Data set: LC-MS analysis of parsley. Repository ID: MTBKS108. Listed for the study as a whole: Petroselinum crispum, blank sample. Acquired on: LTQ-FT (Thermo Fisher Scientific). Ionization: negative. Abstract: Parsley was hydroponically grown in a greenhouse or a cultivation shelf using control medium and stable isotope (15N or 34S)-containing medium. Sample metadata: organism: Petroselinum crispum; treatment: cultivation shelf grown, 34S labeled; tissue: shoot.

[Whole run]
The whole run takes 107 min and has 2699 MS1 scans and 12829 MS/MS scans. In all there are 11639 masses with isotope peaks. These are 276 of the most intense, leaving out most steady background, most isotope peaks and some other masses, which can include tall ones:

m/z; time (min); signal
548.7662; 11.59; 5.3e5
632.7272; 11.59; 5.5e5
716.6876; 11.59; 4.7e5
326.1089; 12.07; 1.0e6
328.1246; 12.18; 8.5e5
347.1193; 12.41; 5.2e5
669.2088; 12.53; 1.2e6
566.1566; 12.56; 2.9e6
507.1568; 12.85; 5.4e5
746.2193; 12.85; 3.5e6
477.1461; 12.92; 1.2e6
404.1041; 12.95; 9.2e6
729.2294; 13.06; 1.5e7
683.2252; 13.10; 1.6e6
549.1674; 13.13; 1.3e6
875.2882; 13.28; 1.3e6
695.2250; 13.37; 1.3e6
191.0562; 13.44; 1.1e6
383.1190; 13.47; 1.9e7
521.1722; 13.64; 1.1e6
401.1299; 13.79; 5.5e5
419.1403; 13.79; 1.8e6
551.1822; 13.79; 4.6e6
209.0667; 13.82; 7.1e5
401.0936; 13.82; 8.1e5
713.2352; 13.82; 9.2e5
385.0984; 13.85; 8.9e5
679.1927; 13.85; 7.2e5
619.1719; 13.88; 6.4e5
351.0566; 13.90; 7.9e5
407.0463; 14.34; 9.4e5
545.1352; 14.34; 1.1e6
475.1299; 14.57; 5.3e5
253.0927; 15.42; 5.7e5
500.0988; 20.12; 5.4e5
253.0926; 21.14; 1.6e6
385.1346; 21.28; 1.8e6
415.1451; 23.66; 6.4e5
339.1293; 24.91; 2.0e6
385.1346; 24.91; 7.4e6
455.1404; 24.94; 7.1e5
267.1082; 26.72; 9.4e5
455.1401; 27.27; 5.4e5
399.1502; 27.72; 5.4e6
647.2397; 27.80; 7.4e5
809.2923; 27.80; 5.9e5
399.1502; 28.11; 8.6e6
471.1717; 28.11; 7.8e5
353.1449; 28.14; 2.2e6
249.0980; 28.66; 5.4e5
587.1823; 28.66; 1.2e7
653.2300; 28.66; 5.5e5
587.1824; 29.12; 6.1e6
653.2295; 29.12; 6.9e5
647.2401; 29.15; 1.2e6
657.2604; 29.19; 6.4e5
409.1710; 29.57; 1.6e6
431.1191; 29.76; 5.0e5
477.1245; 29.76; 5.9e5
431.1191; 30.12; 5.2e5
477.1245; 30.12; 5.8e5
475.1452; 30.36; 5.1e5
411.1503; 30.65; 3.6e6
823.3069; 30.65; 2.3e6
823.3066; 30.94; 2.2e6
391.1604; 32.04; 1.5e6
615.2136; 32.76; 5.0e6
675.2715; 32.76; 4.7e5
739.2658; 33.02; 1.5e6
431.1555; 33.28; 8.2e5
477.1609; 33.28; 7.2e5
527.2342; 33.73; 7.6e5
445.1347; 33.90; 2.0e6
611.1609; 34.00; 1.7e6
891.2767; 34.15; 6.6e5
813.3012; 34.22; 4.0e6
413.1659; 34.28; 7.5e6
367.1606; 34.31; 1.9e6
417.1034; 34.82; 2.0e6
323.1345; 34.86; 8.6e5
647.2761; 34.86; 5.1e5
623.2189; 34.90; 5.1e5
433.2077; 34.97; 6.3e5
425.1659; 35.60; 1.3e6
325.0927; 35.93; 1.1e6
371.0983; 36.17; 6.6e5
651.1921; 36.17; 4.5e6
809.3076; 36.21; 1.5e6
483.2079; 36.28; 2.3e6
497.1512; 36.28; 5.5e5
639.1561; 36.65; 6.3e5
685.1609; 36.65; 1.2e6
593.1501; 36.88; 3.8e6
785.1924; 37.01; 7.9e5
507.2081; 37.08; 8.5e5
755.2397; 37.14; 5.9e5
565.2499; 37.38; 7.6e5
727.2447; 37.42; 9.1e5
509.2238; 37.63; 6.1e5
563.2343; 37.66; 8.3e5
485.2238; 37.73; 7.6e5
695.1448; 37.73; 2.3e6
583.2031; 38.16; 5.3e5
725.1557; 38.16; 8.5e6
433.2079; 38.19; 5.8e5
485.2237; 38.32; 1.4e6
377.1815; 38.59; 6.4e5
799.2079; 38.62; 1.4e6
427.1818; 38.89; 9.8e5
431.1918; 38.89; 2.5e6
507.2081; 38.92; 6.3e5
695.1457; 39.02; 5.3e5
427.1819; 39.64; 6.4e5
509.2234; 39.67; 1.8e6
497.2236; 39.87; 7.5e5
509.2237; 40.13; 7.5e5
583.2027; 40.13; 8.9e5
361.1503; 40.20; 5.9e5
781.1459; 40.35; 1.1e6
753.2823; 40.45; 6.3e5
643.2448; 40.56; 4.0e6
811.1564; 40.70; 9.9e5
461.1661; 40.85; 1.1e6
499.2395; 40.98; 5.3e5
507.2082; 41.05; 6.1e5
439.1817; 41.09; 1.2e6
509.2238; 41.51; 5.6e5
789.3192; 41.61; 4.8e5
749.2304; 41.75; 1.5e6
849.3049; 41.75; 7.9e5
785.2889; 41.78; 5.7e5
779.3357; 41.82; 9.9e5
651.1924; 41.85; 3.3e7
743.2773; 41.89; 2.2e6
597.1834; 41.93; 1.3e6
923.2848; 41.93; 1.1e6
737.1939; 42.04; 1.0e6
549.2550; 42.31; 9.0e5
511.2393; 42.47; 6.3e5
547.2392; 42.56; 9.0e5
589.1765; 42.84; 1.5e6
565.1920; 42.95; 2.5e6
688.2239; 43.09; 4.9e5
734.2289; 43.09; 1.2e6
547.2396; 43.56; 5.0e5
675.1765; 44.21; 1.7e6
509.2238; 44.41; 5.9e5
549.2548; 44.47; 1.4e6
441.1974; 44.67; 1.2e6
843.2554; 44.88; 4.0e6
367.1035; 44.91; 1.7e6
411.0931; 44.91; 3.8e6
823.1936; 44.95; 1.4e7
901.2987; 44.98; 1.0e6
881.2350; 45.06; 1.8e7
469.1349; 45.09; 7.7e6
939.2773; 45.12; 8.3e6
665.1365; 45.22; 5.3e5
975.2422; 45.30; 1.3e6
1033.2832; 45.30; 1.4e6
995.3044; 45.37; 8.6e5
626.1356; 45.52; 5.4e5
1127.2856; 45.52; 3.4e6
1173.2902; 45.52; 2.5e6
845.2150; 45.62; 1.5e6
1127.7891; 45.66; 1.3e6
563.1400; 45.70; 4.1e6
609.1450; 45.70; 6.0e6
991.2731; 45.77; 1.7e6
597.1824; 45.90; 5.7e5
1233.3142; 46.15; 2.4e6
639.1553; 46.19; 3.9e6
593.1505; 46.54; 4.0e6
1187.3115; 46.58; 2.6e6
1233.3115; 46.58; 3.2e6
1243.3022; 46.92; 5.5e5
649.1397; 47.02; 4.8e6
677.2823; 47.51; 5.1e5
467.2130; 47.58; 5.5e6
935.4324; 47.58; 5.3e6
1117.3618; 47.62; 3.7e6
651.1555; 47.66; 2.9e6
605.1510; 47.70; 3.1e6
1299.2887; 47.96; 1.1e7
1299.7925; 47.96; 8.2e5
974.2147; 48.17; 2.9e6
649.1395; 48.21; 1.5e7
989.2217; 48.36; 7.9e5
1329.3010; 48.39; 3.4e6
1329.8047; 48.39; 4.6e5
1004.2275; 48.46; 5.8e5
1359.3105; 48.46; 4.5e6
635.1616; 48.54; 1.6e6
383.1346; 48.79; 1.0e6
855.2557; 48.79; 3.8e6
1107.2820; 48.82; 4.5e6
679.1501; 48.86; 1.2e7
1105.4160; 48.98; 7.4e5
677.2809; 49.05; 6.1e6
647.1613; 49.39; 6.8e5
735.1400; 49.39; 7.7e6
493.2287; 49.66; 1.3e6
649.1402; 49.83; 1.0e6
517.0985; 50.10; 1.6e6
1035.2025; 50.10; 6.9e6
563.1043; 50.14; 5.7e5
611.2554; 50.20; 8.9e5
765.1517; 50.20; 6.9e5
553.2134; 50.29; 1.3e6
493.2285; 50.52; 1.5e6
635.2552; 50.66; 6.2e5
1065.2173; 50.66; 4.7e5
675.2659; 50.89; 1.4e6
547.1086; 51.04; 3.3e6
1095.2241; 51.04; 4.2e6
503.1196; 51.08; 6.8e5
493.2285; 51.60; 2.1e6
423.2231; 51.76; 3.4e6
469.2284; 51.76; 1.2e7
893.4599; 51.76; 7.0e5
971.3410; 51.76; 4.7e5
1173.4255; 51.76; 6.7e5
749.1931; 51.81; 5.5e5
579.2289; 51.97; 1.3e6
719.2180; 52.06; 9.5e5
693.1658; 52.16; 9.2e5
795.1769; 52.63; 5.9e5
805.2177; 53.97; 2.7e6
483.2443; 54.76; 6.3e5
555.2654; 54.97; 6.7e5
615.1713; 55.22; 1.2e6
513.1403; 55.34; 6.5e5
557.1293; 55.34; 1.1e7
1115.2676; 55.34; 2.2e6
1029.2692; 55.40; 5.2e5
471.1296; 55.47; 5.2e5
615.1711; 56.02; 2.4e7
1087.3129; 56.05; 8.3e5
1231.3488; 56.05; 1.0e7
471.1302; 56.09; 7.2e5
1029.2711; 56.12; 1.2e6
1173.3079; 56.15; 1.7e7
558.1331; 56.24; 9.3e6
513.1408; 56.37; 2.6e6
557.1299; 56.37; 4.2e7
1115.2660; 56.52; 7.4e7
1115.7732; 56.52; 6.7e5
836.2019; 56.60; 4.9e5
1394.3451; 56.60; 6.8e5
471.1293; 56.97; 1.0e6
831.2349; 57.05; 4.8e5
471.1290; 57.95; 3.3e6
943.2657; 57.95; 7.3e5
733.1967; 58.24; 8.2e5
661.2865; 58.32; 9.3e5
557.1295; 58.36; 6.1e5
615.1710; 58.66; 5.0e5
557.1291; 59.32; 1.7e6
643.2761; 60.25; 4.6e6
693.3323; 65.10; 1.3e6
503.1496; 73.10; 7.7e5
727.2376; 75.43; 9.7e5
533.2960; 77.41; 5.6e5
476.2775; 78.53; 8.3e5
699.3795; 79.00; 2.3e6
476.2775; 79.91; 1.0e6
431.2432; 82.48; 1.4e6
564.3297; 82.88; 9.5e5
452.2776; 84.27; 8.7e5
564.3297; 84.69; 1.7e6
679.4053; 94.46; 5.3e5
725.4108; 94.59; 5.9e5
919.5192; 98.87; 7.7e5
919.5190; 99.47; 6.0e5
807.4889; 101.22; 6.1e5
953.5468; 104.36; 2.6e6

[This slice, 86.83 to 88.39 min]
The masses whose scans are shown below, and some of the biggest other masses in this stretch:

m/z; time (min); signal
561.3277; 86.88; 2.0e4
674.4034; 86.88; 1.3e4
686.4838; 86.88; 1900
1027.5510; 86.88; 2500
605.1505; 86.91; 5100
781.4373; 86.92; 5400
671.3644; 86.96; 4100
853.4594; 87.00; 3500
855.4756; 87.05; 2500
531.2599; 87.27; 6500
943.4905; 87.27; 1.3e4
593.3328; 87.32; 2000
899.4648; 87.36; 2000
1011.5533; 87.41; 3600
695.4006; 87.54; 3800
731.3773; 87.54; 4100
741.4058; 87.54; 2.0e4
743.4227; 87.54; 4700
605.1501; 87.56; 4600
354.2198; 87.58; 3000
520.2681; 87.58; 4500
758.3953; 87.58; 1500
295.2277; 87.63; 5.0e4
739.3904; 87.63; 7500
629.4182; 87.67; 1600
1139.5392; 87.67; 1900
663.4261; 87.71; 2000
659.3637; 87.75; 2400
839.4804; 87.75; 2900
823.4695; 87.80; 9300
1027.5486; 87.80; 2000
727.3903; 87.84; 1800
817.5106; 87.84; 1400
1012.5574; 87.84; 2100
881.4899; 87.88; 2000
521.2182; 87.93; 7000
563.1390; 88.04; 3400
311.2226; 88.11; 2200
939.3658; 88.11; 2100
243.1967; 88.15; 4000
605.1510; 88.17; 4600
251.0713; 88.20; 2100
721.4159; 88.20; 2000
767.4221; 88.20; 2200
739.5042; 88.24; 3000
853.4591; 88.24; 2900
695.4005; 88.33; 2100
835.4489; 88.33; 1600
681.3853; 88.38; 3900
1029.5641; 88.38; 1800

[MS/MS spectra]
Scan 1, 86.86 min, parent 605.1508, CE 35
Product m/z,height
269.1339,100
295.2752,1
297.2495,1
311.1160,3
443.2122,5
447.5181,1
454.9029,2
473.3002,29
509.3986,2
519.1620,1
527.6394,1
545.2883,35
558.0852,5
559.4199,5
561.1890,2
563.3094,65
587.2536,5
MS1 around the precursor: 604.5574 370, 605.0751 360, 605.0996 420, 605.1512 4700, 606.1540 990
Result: Best ion formula, uncertain: C28H29O15-. This scan alone may not settle the call. Much of the strong signal is not assigned to this ion.

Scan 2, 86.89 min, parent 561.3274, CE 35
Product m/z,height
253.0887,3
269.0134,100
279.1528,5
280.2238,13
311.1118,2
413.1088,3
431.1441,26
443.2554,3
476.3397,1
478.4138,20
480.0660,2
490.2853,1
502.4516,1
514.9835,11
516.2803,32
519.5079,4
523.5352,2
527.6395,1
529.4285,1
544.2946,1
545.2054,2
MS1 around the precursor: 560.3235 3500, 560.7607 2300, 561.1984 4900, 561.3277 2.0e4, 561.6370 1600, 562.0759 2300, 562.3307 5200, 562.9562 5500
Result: Formula candidates: C23H54N4O5PS2- 0.16. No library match.

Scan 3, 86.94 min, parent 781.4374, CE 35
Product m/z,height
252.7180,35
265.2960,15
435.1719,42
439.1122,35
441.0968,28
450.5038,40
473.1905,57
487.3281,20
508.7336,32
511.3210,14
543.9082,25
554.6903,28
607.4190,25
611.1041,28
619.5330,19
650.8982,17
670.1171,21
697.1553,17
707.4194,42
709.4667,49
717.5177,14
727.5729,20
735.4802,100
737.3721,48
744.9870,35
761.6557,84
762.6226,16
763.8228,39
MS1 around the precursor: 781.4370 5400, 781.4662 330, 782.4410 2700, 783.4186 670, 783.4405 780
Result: Best ion formula, uncertain: C41H65O14-. Much of the strong signal is not assigned to this ion.

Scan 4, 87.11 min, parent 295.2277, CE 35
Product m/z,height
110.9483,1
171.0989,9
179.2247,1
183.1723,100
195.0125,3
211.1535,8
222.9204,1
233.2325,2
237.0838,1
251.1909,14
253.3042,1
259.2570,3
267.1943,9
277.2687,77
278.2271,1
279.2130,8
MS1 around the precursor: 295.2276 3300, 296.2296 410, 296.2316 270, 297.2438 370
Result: Best ion formula, uncertain: C18H31O3-. Much of the strong signal is not assigned to this ion.

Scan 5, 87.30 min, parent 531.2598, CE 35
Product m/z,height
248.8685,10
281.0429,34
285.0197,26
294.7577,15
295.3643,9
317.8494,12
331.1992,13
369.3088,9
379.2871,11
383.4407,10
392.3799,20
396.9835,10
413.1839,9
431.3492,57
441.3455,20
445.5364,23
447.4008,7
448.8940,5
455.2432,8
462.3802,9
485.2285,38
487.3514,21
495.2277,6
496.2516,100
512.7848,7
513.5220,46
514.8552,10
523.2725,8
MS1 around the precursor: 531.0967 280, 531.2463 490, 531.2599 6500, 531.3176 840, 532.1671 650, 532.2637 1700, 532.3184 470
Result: Best ion formula, uncertain: C29H39O9-. Much of the strong signal is not assigned to this ion.

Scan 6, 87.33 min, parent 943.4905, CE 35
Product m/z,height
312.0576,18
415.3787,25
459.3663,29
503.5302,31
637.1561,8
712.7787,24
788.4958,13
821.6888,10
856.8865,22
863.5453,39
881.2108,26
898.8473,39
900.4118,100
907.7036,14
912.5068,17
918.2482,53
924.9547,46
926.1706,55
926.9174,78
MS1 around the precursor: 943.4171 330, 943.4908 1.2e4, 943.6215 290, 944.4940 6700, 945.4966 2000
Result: Best ion formula, uncertain: C47H75O19-. This scan alone may not settle the call. Much of the strong signal is not assigned to this ion.

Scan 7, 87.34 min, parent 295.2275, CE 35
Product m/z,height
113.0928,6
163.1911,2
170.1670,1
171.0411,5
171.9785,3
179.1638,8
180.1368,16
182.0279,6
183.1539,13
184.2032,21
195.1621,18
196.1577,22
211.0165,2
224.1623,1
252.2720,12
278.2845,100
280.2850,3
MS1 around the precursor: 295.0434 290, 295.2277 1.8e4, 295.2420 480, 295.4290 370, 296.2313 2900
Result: Best ion formula, uncertain: C18H31O3-. Much of the strong signal is not assigned to this ion.

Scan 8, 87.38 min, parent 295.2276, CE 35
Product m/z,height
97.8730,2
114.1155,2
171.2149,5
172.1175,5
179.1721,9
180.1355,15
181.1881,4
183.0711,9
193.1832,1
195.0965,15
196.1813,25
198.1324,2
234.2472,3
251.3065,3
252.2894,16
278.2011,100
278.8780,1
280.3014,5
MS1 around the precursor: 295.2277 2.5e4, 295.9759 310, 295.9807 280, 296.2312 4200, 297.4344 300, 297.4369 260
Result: Best ion formula, uncertain: C18H31O3-. This scan alone may not settle the call.

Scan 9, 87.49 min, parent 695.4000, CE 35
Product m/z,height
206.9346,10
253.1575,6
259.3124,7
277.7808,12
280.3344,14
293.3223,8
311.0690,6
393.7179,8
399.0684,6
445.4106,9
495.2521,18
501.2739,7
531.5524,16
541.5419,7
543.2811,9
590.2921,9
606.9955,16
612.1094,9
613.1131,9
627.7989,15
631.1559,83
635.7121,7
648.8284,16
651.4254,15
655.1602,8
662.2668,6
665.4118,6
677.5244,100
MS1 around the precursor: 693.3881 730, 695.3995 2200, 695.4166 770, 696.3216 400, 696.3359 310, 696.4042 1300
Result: Best ion formula, uncertain: C37H59O12-. Much of the strong signal is not assigned to this ion.

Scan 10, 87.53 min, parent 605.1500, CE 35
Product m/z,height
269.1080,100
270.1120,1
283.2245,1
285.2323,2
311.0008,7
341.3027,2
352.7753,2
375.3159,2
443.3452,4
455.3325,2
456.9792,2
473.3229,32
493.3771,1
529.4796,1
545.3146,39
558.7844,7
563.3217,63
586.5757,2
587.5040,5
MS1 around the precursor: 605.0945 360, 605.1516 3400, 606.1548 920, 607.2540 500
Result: Ion formula C28H29O15-; adduct and structure open. This scan alone may not settle the call. Much of the strong signal is not assigned to this ion.

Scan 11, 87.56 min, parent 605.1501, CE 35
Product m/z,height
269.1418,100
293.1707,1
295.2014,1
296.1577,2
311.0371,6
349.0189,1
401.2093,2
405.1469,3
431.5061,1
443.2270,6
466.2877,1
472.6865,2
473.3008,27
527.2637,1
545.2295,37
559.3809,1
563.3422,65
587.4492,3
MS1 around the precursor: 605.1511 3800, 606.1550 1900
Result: Ion formula C28H29O15-; adduct and structure open. This scan alone may not settle the call. Much of the strong signal is not assigned to this ion.

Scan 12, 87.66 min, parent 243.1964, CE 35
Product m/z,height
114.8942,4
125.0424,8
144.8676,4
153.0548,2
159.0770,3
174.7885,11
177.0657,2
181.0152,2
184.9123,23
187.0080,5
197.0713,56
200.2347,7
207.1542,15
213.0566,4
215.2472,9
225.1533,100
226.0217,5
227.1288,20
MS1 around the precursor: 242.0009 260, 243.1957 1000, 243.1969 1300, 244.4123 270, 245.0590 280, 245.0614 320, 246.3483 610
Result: Best ion formula, uncertain: C14H27O3-. Much of the strong signal is not assigned to this ion.

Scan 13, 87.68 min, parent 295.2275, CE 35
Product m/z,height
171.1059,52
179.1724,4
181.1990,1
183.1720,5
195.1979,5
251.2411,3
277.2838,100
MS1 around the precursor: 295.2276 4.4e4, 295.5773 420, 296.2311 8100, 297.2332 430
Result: Best ion formula, uncertain: C18H31O3-. Much of the strong signal is not assigned to this ion.

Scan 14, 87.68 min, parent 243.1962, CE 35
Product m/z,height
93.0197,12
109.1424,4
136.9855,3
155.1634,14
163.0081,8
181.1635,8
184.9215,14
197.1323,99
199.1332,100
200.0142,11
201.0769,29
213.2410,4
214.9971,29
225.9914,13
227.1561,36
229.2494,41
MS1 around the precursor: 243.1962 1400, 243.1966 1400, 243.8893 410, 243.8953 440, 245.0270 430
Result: Ion formula C14H27O3-; adduct and structure open. Much of the strong signal is not assigned to this ion. The spectrum may be mixed.

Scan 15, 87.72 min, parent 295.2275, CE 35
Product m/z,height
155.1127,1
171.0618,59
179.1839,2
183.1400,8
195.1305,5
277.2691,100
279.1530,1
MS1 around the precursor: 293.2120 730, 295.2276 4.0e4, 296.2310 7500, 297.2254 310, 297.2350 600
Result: Best ion formula, uncertain: C18H31O3-. Much of the strong signal is not assigned to this ion.

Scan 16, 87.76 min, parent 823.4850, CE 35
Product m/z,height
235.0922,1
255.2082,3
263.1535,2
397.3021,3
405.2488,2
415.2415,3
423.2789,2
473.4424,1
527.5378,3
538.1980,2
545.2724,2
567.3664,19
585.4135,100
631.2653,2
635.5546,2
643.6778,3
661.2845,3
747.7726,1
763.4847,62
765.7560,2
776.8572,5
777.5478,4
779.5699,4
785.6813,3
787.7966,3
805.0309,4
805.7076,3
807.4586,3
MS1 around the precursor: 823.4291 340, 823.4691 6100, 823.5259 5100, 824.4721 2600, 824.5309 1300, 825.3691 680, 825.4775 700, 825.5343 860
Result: Best ion formula, uncertain: C44H71O14-.
Annotated peaks:
  585.4135 C36H57O6-

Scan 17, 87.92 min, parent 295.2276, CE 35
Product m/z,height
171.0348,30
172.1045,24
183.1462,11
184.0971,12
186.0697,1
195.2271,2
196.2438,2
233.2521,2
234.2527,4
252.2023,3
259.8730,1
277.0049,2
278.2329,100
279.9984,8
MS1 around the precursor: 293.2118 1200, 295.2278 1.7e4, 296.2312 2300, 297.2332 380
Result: Best ion formula, uncertain: C18H31O3-. This scan alone may not settle the call. Much of the strong signal is not assigned to this ion.

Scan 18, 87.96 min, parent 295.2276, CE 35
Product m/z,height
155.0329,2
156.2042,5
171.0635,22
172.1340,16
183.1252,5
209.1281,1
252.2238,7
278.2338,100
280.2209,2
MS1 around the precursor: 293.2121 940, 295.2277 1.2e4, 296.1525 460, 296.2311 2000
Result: Best ion formula, uncertain: C18H31O3-. Much of the strong signal is not assigned to this ion.

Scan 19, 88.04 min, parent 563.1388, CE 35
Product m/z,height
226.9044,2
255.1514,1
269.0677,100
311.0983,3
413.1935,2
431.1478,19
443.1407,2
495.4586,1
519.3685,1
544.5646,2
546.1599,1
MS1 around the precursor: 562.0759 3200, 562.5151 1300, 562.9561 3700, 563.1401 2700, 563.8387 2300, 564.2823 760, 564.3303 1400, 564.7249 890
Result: Formula candidates: C20H36O12PS2- 0.72. If right, neutral C20H37O12PS2, [M-H]-. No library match. The spectrum may be mixed.

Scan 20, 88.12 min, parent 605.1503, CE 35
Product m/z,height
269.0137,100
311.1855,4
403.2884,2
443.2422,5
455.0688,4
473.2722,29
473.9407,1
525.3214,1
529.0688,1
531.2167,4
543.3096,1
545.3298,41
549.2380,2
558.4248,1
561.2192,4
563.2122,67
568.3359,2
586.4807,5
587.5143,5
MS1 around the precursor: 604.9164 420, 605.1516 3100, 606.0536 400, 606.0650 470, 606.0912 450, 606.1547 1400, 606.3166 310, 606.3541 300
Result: Ion formula C28H29O15-; adduct and structure open. This scan alone may not settle the call. Much of the strong signal is not assigned to this ion.

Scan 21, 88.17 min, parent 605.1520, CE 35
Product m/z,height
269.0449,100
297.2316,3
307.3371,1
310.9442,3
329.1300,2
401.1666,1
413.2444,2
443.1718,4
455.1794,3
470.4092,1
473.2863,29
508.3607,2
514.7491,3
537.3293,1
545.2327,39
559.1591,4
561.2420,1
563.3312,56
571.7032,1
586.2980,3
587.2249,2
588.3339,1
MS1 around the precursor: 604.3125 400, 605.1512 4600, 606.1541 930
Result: Ion formula C28H29O15-; adduct and structure open. This scan alone may not settle the call. Much of the strong signal is not assigned to this ion.

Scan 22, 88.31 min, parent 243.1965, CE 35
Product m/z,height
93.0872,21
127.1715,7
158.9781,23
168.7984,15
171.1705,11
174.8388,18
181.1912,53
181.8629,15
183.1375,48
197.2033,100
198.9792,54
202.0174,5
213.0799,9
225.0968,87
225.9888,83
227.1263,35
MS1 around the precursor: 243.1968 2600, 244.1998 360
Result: Best ion formula, uncertain: C14H27O3-. Much of the strong signal is not assigned to this ion.

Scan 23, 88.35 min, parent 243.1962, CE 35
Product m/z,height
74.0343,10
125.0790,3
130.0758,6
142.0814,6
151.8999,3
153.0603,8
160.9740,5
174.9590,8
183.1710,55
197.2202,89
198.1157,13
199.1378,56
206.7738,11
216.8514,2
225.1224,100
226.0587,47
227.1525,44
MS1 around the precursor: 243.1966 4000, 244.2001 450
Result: Best ion formula, uncertain: C14H27O3-. Much of the strong signal is not assigned to this ion.

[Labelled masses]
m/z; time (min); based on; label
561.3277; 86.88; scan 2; not assigned
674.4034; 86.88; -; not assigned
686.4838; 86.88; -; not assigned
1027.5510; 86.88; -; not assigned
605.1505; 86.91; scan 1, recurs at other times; tentatively C28H29O15- (the spectrum may be mixed) (perhaps background, or a peak's tail)
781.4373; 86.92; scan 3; tentatively C41H65O14- (the spectrum may be mixed)
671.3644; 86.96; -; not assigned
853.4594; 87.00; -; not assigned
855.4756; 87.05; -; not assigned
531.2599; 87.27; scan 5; tentatively C29H39O9- (the spectrum may be mixed)
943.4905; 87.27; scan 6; tentatively C47H75O19- (the spectrum may be mixed)
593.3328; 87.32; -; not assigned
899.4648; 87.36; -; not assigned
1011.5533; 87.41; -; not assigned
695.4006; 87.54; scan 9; tentatively C37H59O12- (the spectrum may be mixed), which with 741.4058, 731.3773 and 758.3953 fits [M-H]- of C37H60O12
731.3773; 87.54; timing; probably [M+Cl]- of the molecule that gives 695.4006 (tentatively C37H60O12)
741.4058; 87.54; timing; probably [M+HCOO]- of the molecule that gives 695.4006 (tentatively C37H60O12)
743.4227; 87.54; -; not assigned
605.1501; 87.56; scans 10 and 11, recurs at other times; probably C28H29O15- (the spectrum may be mixed) (perhaps background, or a peak's tail)
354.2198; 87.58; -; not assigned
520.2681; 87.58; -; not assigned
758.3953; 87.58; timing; probably [M+NO3]- of the molecule that gives 695.4006 (tentatively C37H60O12)
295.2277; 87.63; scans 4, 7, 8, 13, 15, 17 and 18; tentatively C18H31O3- (the spectrum may be mixed)
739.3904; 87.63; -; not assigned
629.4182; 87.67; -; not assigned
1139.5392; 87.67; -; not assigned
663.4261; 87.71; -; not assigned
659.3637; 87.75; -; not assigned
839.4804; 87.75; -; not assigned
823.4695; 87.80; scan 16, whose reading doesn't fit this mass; not assigned
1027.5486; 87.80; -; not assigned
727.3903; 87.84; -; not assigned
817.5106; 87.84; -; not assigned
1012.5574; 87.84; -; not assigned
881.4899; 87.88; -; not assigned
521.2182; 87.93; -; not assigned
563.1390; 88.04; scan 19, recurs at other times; not assigned (perhaps background, or a peak's tail)
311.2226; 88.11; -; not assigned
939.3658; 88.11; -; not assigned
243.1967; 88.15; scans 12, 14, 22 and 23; tentatively C14H27O3- (the spectrum may be mixed)
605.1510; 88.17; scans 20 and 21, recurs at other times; probably C28H29O15- (the spectrum may be mixed) (perhaps background, or a peak's tail)
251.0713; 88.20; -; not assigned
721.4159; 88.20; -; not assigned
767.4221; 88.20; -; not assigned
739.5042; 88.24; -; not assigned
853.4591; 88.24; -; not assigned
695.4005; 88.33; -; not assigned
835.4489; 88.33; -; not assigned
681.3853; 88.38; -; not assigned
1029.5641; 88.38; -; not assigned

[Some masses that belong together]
- At 87.54 min, 4 masses probably come from one molecule, C37H60O12: 695.4006 [M-H]-, 741.4058 [M+HCOO]-, 731.3773 [M+Cl]- and 758.3953 [M+NO3]-.